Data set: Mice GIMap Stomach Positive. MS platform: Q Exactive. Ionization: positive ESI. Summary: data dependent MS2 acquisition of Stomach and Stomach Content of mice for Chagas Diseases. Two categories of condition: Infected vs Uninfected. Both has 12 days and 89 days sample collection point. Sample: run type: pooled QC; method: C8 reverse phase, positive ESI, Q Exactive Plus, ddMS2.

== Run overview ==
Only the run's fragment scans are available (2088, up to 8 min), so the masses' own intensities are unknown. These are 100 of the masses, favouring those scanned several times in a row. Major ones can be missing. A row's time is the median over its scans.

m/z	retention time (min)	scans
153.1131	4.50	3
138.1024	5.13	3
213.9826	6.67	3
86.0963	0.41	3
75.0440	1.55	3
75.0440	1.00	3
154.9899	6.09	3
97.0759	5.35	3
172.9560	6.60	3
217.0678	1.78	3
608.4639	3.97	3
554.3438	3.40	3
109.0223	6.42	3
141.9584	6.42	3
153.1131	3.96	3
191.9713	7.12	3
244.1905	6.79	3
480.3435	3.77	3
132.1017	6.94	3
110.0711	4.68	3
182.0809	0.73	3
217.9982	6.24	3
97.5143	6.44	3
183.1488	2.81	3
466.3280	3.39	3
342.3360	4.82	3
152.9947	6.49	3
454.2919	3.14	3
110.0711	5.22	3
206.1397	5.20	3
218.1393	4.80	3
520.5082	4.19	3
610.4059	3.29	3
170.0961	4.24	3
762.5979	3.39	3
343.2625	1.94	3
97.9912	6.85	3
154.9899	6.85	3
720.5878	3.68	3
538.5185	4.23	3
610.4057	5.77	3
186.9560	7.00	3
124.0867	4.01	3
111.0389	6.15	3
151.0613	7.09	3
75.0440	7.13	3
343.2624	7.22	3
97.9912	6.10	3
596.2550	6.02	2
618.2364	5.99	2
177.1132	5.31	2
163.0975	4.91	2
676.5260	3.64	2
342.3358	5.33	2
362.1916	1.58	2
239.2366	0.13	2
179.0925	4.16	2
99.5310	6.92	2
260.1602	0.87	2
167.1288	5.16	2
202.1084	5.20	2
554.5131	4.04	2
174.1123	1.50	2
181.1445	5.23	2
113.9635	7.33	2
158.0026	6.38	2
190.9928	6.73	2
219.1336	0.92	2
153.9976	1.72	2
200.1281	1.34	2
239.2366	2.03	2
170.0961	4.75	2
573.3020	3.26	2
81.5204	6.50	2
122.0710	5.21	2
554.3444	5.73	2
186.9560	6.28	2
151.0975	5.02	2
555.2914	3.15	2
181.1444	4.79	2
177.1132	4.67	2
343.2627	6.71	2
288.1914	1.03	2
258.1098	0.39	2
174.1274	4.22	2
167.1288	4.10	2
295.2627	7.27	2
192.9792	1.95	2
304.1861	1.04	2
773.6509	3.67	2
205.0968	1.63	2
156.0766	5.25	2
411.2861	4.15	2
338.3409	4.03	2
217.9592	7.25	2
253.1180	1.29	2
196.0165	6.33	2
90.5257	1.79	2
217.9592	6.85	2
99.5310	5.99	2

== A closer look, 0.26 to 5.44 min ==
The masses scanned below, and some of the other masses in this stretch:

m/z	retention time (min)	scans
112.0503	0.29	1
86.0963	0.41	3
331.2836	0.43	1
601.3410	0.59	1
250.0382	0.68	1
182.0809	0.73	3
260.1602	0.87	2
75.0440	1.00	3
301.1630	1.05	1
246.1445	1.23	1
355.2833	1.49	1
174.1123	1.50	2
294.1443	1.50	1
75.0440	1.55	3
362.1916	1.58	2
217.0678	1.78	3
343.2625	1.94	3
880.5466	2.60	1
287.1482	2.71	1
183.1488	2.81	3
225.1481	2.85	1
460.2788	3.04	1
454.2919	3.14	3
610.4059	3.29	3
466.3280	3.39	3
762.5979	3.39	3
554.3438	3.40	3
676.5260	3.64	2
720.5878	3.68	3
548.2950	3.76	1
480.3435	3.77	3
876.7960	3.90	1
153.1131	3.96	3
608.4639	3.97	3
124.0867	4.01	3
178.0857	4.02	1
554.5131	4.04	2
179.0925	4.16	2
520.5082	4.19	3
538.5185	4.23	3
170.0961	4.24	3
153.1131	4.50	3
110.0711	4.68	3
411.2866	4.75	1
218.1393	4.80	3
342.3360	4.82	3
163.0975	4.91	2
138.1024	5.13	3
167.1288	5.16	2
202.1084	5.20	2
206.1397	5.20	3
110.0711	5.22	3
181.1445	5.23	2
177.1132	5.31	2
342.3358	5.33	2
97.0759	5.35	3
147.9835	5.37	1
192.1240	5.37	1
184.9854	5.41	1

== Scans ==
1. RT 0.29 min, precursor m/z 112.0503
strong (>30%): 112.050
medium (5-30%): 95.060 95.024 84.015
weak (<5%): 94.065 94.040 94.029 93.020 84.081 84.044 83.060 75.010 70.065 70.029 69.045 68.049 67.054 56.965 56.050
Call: Composition C4H6N3O+; not identified further.

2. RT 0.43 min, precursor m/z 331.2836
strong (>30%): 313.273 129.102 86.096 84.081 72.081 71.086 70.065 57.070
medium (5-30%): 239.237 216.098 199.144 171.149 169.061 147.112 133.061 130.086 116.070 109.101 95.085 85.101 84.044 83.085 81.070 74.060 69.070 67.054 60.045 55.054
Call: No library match. Formula: undetermined. Losses from the precursor: H2O to 313.273. Small ions: 130.086 C6H12NO2+, 129.102 C6H13N2O+, 116.070 C5H10NO2+, 109.101 C8H13+, 95.085 C7H11+, 86.096 C5H12N+, 85.101 C6H13+, 84.081 C5H10N+, 84.044 C4H6NO+, 83.085 C6H11+, 81.070 C6H9+, 74.060 C3H8NO+, 72.081 C4H10N+, 71.086 C5H11+, 70.065 C4H8N+, 69.070 C5H9+, 67.054 C5H7+, 60.045 C2H6NO+, 57.070 C4H9+, 55.054 C4H7+. Possible markers: 86.096 (leucine or isoleucine immonium), 84.081 (lysine or pipecolate immonium), 70.065 (proline immonium).

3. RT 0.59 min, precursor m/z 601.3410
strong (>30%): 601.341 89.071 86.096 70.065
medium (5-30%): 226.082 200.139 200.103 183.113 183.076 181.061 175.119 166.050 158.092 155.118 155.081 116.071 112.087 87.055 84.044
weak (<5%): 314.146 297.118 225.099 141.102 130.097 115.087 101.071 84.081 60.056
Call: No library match. Formula: undetermined. Small ions: 158.092 C6H12N3O2+, 155.118 C8H15N2O+, 155.081 C7H11N2O2+, 141.102 C7H13N2O+, 130.097 C5H12N3O+, 116.071 C5H10NO2+, 115.087 C5H11N2O+, 112.087 C5H10N3+, 101.071 C4H9N2O+, 89.071 C3H9N2O+, 87.055 C3H7N2O+, 86.096 C5H12N+, 84.081 C5H10N+, 84.044 C4H6NO+, 70.065 C4H8N+. Possible markers: 86.096 (leucine or isoleucine immonium), 84.044 (glutamate or glutamine fragment), 70.065 (proline immonium).

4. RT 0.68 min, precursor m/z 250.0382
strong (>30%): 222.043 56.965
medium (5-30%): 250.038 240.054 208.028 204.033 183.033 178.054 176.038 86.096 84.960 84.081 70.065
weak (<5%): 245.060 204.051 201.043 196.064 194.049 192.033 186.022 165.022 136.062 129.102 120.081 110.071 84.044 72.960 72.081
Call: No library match. Formula: undetermined. Losses from the precursor: CO to 222.043, CH2O2 to 204.033, C2H2O3 to 176.038. Small ions: 84.081 C5H10N+, 70.065 C4H8N+.

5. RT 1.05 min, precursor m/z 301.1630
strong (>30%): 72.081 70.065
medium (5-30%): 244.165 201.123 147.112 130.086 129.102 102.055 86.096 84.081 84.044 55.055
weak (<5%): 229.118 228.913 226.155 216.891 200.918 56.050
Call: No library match. Formula: undetermined. Small ions: 147.112 C6H15N2O2+, 130.086 C6H12NO2+, 129.102 C6H13N2O+, 102.055 C4H8NO2+, 86.096 C5H12N+, 84.081 C5H10N+, 84.044 C4H6NO+, 72.081 C4H10N+, 70.065 C4H8N+, 55.055 C4H7+. Possible markers: 84.081 (lysine or pipecolate immonium), 84.044 (glutamate or glutamine fragment), 70.065 (proline immonium).

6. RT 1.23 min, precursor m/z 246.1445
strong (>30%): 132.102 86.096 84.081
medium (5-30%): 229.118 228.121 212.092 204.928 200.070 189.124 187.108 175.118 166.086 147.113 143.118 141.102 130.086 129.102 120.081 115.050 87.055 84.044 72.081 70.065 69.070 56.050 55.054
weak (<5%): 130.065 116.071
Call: C10H20N3O4+; most likely C10H19N3O4 as [M+H]+. No structure assigned. Class: Carboxylic acids and derivatives. This scan alone may not settle the call.
Peaks:
55.054 = C4H7+ (loss of C6H13N3O4)
56.050 = C3H6N+ (loss of C7H14N2O4)
69.070 = C5H9+ (loss of C5H11N3O4)
70.065 = C4H8N+ (loss of C6H12N2O4)
72.081 = C4H10N+ (loss of C6H10N2O4)
84.044 = C4H6NO+ (loss of C6H14N2O3)
84.081 = C5H10N+ (loss of C5H10N2O4)
86.096 = C5H12N+ (loss of C5H8N2O4)
87.055 = C3H7N2O+ (loss of C7H13NO3)
115.050 = C4H7N2O2+ (loss of C6H13NO2)
120.081 = C8H10N+
129.102 = C6H13N2O+ (loss of C4H7NO3)
130.065 = C9H8N+
130.086 = C6H12NO2+ (loss of C4H8N2O2)
132.102 = C6H14NO2+ (loss of C4H6N2O2)
141.102 = C7H13N2O+ (loss of C3H7NO3)
143.118 = C7H15N2O+ (loss of C3H5NO3)
147.113 = C6H15N2O2+ (loss of C4H5NO2)
166.086 = C9H12NO2+
187.108 = C8H15N2O3+ (loss of C2H5NO)
189.124 = C8H17N2O3+ (loss of C2H3NO)
229.118 = C10H17N2O4+ (loss of NH3)

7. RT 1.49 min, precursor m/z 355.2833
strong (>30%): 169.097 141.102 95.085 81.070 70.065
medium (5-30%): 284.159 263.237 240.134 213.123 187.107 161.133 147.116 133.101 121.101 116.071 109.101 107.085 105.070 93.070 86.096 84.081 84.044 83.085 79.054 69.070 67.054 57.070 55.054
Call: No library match. Formula: undetermined. Small ions: 147.116 C11H15+, 141.102 C7H13N2O+, 133.101 C10H13+, 121.101 C9H13+, 116.071 C5H10NO2+, 109.101 C8H13+, 107.085 C8H11+, 105.070 C8H9+, 95.085 C7H11+, 93.070 C7H9+, 86.096 C5H12N+, 84.081 C5H10N+, 84.044 C4H6NO+, 83.085 C6H11+, 81.070 C6H9+, 79.054 C6H7+, 70.065 C4H8N+, 69.070 C5H9+, 67.054 C5H7+, 57.070 C4H9+, 55.054 C4H7+. Possible markers: 70.065 (proline immonium).

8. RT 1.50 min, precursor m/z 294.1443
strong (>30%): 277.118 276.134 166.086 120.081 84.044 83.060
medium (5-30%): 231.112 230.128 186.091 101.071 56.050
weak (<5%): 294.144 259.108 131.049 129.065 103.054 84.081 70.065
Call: [M+H]+ of C14H19N3O4; a weak lead is Gln-Phe, NC(=O)CCC(N)C(=O)NC(Cc1ccccc1)C(=O)O or something close to it.
Peaks:
56.050 = C3H6N+
83.060 = C4H7N2+
84.044 = C4H6NO+
101.071 = C4H9N2O+ (loss of C10H11NO3)
120.081 = C8H10N+ (loss of C6H10N2O4)
166.086 = C9H12NO2+ (loss of C5H8N2O2)
186.091 = C12H12NO+ (loss of C2H8N2O3)
230.128 = C13H16N3O+ (loss of CH2O2 + H2O)
231.112 = C13H15N2O2+ (loss of CH5NO2)
276.134 = C14H18N3O3+ (loss of H2O)
277.118 = C14H17N2O4+ (loss of NH3)
294.144 = C14H20N3O4+ precursor

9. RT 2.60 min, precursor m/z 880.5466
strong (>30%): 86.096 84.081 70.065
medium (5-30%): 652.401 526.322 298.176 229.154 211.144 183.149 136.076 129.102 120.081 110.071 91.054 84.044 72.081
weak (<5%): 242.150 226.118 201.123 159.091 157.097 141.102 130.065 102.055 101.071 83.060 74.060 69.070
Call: C42H74N9O11+; most likely C42H73N9O11 as [M+H]+. No structure assigned. This scan alone may not settle the call.
Peaks:
69.070 = C5H9+
70.065 = C4H8N+
72.081 = C4H10N+
84.044 = C4H6NO+
84.081 = C5H10N+
86.096 = C5H12N+
91.054 = C7H7+
101.071 = C4H9N2O+
110.071 = C5H8N3+
120.081 = C8H10N+
129.102 = C6H13N2O+
136.076 = C8H10NO+
157.097 = C7H13N2O2+
183.149 = C10H19N2O+
211.144 = C11H19N2O2+
229.154 = C11H21N2O3+
298.176 = C14H24N3O4+
652.401 = C31H54N7O8+

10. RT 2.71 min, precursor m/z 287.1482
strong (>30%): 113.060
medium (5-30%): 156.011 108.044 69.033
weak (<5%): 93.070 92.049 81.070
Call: C14H23O6+; most likely C14H22O6 as [M+H]+. No structure assigned.
Peaks:
69.033 = C4H5O+
113.060 = C6H9O2+ (loss of C8H14O4)
Possible structures for C14H22O6 [M+H]+ (probability):
C=C(C)C(=O)OCCOCCOCCOC(=O)C(=C)C: 56%
C=C(C)C(=O)OC(C)OCCOC(C)OC(=O)C(=C)C: 7%
other: 37%

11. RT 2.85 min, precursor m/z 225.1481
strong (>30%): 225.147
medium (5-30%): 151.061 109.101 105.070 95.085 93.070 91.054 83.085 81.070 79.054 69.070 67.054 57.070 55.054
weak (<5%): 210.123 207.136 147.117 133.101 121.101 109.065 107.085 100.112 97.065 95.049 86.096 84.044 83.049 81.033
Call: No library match. Formula: undetermined. Small ions: 147.117 C11H15+, 133.101 C10H13+, 121.101 C9H13+, 109.101 C8H13+, 109.065 C7H9O+, 107.085 C8H11+, 105.070 C8H9+, 100.112 C6H14N+, 97.065 C6H9O+, 95.085 C7H11+, 95.049 C6H7O+, 93.070 C7H9+, 91.054 C7H7+, 86.096 C5H12N+, 83.085 C6H11+, 83.049 C5H7O+, 81.070 C6H9+, 81.033 C5H5O+, 79.054 C6H7+, 69.070 C5H9+, 67.054 C5H7+, 57.070 C4H9+, 55.054 C4H7+. Possible markers: 91.054 (benzyl or tropylium), 86.096 (leucine or isoleucine immonium).

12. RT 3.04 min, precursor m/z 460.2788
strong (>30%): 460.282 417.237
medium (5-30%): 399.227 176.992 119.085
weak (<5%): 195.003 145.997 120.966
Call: Tentatively the lipid LPE O-16:1 (C21H44NO6P, [M+Na]+).
Peaks:
119.085 = C9H11+
145.997 = C2H6NNaO3P+
176.992 = C3H7NaO5P+
399.227 = C19H37NaO5P+ (loss of C2H7NO)
417.237 = C19H39NaO6P+ (loss of C2H5N)
460.282 = C21H44NNaO6P+ precursor

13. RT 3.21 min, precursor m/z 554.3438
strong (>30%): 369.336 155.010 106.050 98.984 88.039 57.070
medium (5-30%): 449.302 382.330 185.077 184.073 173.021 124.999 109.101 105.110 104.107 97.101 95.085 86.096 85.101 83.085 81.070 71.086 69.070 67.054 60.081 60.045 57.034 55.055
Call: Tentatively the lipid LPS 20:0 (C26H52NO9P, [M+H]+).
Peaks:
55.055 = C4H7+
57.034 = C3H5O+
57.070 = C4H9+
60.045 = C2H6NO+
60.081 = C3H10N+
67.054 = C5H7+
69.070 = C5H9+
71.086 = C5H11+
81.070 = C6H9+
83.085 = C6H11+
85.101 = C6H13+
86.096 = C5H12N+
88.039 = C3H6NO2+
95.085 = C7H11+
97.101 = C7H13+
98.984 = H4O4P+
104.107 = C5H14NO+
106.050 = C3H8NO3+
109.101 = C8H13+
124.999 = C2H6O4P+
155.010 = C3H8O5P+
173.021 = C3H10O6P+
184.073 = C5H15NO4P+
369.336 = C23H45O3+ (loss of C3H8NO6P)
382.330 = C23H44NO3+ (loss of C3H9O6P)
449.302 = C23H46O6P+ (loss of C3H7NO3)

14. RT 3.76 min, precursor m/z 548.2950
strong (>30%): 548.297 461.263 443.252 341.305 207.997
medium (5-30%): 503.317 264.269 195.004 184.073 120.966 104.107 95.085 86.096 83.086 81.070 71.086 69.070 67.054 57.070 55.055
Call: Probably LPS 18:0, C24H48NO9P, as [M+Na]+.
Peaks:
55.055 = C4H7+
57.070 = C4H9+
67.054 = C5H7+
69.070 = C5H9+
71.086 = C5H11+
81.070 = C6H9+
83.086 = C6H11+
86.096 = C5H12N+
95.085 = C7H11+
104.107 = C5H14NO+
207.997 = C3H8NNaO6P+
264.269 = C18H34N+
341.305 = C21H41O3+
443.252 = C21H41NaO6P+ (loss of C3H7NO3)
461.263 = C21H43NaO7P+ (loss of C3H5NO2)
548.297 = C24H48NNaO9P+ precursor

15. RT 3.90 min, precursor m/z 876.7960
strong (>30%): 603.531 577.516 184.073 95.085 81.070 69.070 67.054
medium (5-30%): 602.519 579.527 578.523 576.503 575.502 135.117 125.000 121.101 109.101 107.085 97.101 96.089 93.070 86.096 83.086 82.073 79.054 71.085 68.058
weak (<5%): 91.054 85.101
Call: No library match. Formula: undetermined. Small ions: 135.117 C10H15+, 121.101 C9H13+, 109.101 C8H13+, 107.085 C8H11+, 97.101 C7H13+, 95.085 C7H11+, 93.070 C7H9+, 86.096 C5H12N+, 83.086 C6H11+, 81.070 C6H9+, 79.054 C6H7+, 71.085 C5H11+, 69.070 C5H9+, 67.054 C5H7+.

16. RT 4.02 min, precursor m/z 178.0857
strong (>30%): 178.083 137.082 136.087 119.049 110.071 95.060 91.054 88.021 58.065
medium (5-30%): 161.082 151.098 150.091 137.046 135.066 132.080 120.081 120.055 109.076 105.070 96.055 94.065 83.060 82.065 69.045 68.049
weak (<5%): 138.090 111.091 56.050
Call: Composition C10H12NO2+; not identified further.

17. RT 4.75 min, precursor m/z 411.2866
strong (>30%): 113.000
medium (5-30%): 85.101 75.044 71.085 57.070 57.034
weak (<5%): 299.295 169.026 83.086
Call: [M+H]+ of C20H43O6P; a weak lead is mlpa(O-16:0), CCCCCCCCCCCCCCCCOCC(O)COP(=O)(O)OC or something close to it. Class: Glycerophospholipids.
Peaks:
57.034 = C3H5O+
57.070 = C4H9+
71.085 = C5H11+
75.044 = C3H7O2+
85.101 = C6H13+
113.000 = CH6O4P+
169.026 = C4H10O5P+
299.295 = C19H39O2+ (loss of CH5O4P)

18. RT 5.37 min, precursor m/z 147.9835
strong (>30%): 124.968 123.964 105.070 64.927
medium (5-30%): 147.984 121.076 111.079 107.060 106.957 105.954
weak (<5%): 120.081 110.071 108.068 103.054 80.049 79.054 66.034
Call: Reads as inorganic or metal-containing ion.

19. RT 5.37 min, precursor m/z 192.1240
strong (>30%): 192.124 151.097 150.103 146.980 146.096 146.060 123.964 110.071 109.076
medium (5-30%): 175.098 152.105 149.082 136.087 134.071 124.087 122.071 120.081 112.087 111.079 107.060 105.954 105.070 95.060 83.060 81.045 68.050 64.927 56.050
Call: Ion formula probably C9H14N5+.
Peaks:
56.050 = C3H6N+ (loss of C6H8N4)
68.050 = C4H6N+ (loss of C5H8N4)
81.045 = C4H5N2+ (loss of C5H9N3)
83.060 = C4H7N2+ (loss of C5H7N3)
95.060 = C5H7N2+ (loss of C4H7N3)
107.060 = C6H7N2+ (loss of C3H7N3)
109.076 = C6H9N2+ (loss of C3H5N3)
110.071 = C5H8N3+ (loss of C4H6N2)
112.087 = C5H10N3+ (loss of C4H4N2)
122.071 = C6H8N3+ (loss of C3H6N2)
124.087 = C6H10N3+ (loss of C3H4N2)
134.071 = C7H8N3+ (loss of C2H6N2)
136.087 = C7H10N3+ (loss of C2H4N2)
149.082 = C7H9N4+ (loss of C2H5N)
150.103 = C8H12N3+ (loss of CH2N2)
151.097 = C7H11N4+ (loss of C2H3N)
152.105 = C7H12N4+•
175.098 = C9H11N4+ (loss of NH3)
192.124 = C9H14N5+ precursor

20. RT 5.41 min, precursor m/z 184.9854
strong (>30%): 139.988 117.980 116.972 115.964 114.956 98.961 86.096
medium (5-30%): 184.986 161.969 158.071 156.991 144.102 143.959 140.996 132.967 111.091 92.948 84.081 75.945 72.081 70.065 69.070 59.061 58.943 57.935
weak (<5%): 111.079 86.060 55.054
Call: Reads as inorganic or metal-containing ion.

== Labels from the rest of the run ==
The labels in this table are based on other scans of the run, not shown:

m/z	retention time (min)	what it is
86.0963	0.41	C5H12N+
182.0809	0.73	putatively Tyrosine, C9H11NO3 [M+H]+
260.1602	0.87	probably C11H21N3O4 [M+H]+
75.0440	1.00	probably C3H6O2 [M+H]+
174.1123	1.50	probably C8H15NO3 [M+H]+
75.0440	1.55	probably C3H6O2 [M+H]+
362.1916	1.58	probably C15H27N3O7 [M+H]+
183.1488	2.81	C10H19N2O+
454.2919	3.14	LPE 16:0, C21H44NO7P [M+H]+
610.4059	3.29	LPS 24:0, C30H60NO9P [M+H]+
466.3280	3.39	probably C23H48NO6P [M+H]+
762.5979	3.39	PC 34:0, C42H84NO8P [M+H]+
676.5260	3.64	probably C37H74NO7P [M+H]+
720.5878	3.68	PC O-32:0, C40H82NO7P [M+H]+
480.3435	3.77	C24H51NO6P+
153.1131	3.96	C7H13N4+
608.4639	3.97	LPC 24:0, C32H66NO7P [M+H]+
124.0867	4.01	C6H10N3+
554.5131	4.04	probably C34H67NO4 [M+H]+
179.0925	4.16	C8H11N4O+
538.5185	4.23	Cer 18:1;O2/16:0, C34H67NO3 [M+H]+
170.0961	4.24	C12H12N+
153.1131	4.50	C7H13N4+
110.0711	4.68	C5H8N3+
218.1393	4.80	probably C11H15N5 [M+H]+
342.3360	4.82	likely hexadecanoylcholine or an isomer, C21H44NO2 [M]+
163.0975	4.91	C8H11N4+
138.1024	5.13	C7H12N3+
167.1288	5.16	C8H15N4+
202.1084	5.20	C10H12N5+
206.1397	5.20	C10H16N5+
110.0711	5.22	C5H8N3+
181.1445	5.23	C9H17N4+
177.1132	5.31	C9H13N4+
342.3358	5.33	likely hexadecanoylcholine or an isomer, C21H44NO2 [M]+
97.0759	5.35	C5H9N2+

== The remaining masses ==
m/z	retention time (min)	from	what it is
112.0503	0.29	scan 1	probably C4H6N3O+
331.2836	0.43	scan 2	unknown
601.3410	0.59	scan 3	unknown
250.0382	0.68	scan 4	unknown
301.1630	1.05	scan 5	unknown
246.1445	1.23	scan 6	probably C10H19N3O4 [M+H]+
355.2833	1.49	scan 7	unknown
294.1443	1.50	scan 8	tentatively Gln-Phe or an isomer, C14H19N3O4 [M+H]+
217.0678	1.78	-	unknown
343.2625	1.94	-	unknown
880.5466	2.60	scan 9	probably C42H73N9O11 [M+H]+
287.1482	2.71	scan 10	probably C14H22O6 [M+H]+
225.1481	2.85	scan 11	unknown
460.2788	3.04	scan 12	tentatively LPE O-16:1, C21H44NO6P [M+Na]+
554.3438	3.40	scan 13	tentatively LPS 20:0, C26H52NO9P [M+H]+
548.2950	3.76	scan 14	likely LPS 18:0, C24H48NO9P [M+Na]+
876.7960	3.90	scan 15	unknown
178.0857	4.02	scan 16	probably C10H12NO2+
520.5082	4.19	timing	probably [M+H-H2O]+ of the molecule that gives 538.5185 (Cer 18:1;O2/16:0)
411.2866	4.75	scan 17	tentatively mlpa(O-16:0) or an isomer, C20H43O6P [M+H]+
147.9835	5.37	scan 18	probably an inorganic or metal-containing ion
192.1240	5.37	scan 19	tentatively C9H14N5+
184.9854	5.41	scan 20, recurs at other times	probably an inorganic or metal-containing ion (perhaps background, or a peak's tail)

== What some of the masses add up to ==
- At 4.23 min, 2 masses probably come from one molecule, Cer 18:1;O2/16:0 (C34H67NO3): 538.5185 [M+H]+ and 520.5082 [M+H-H2O]+.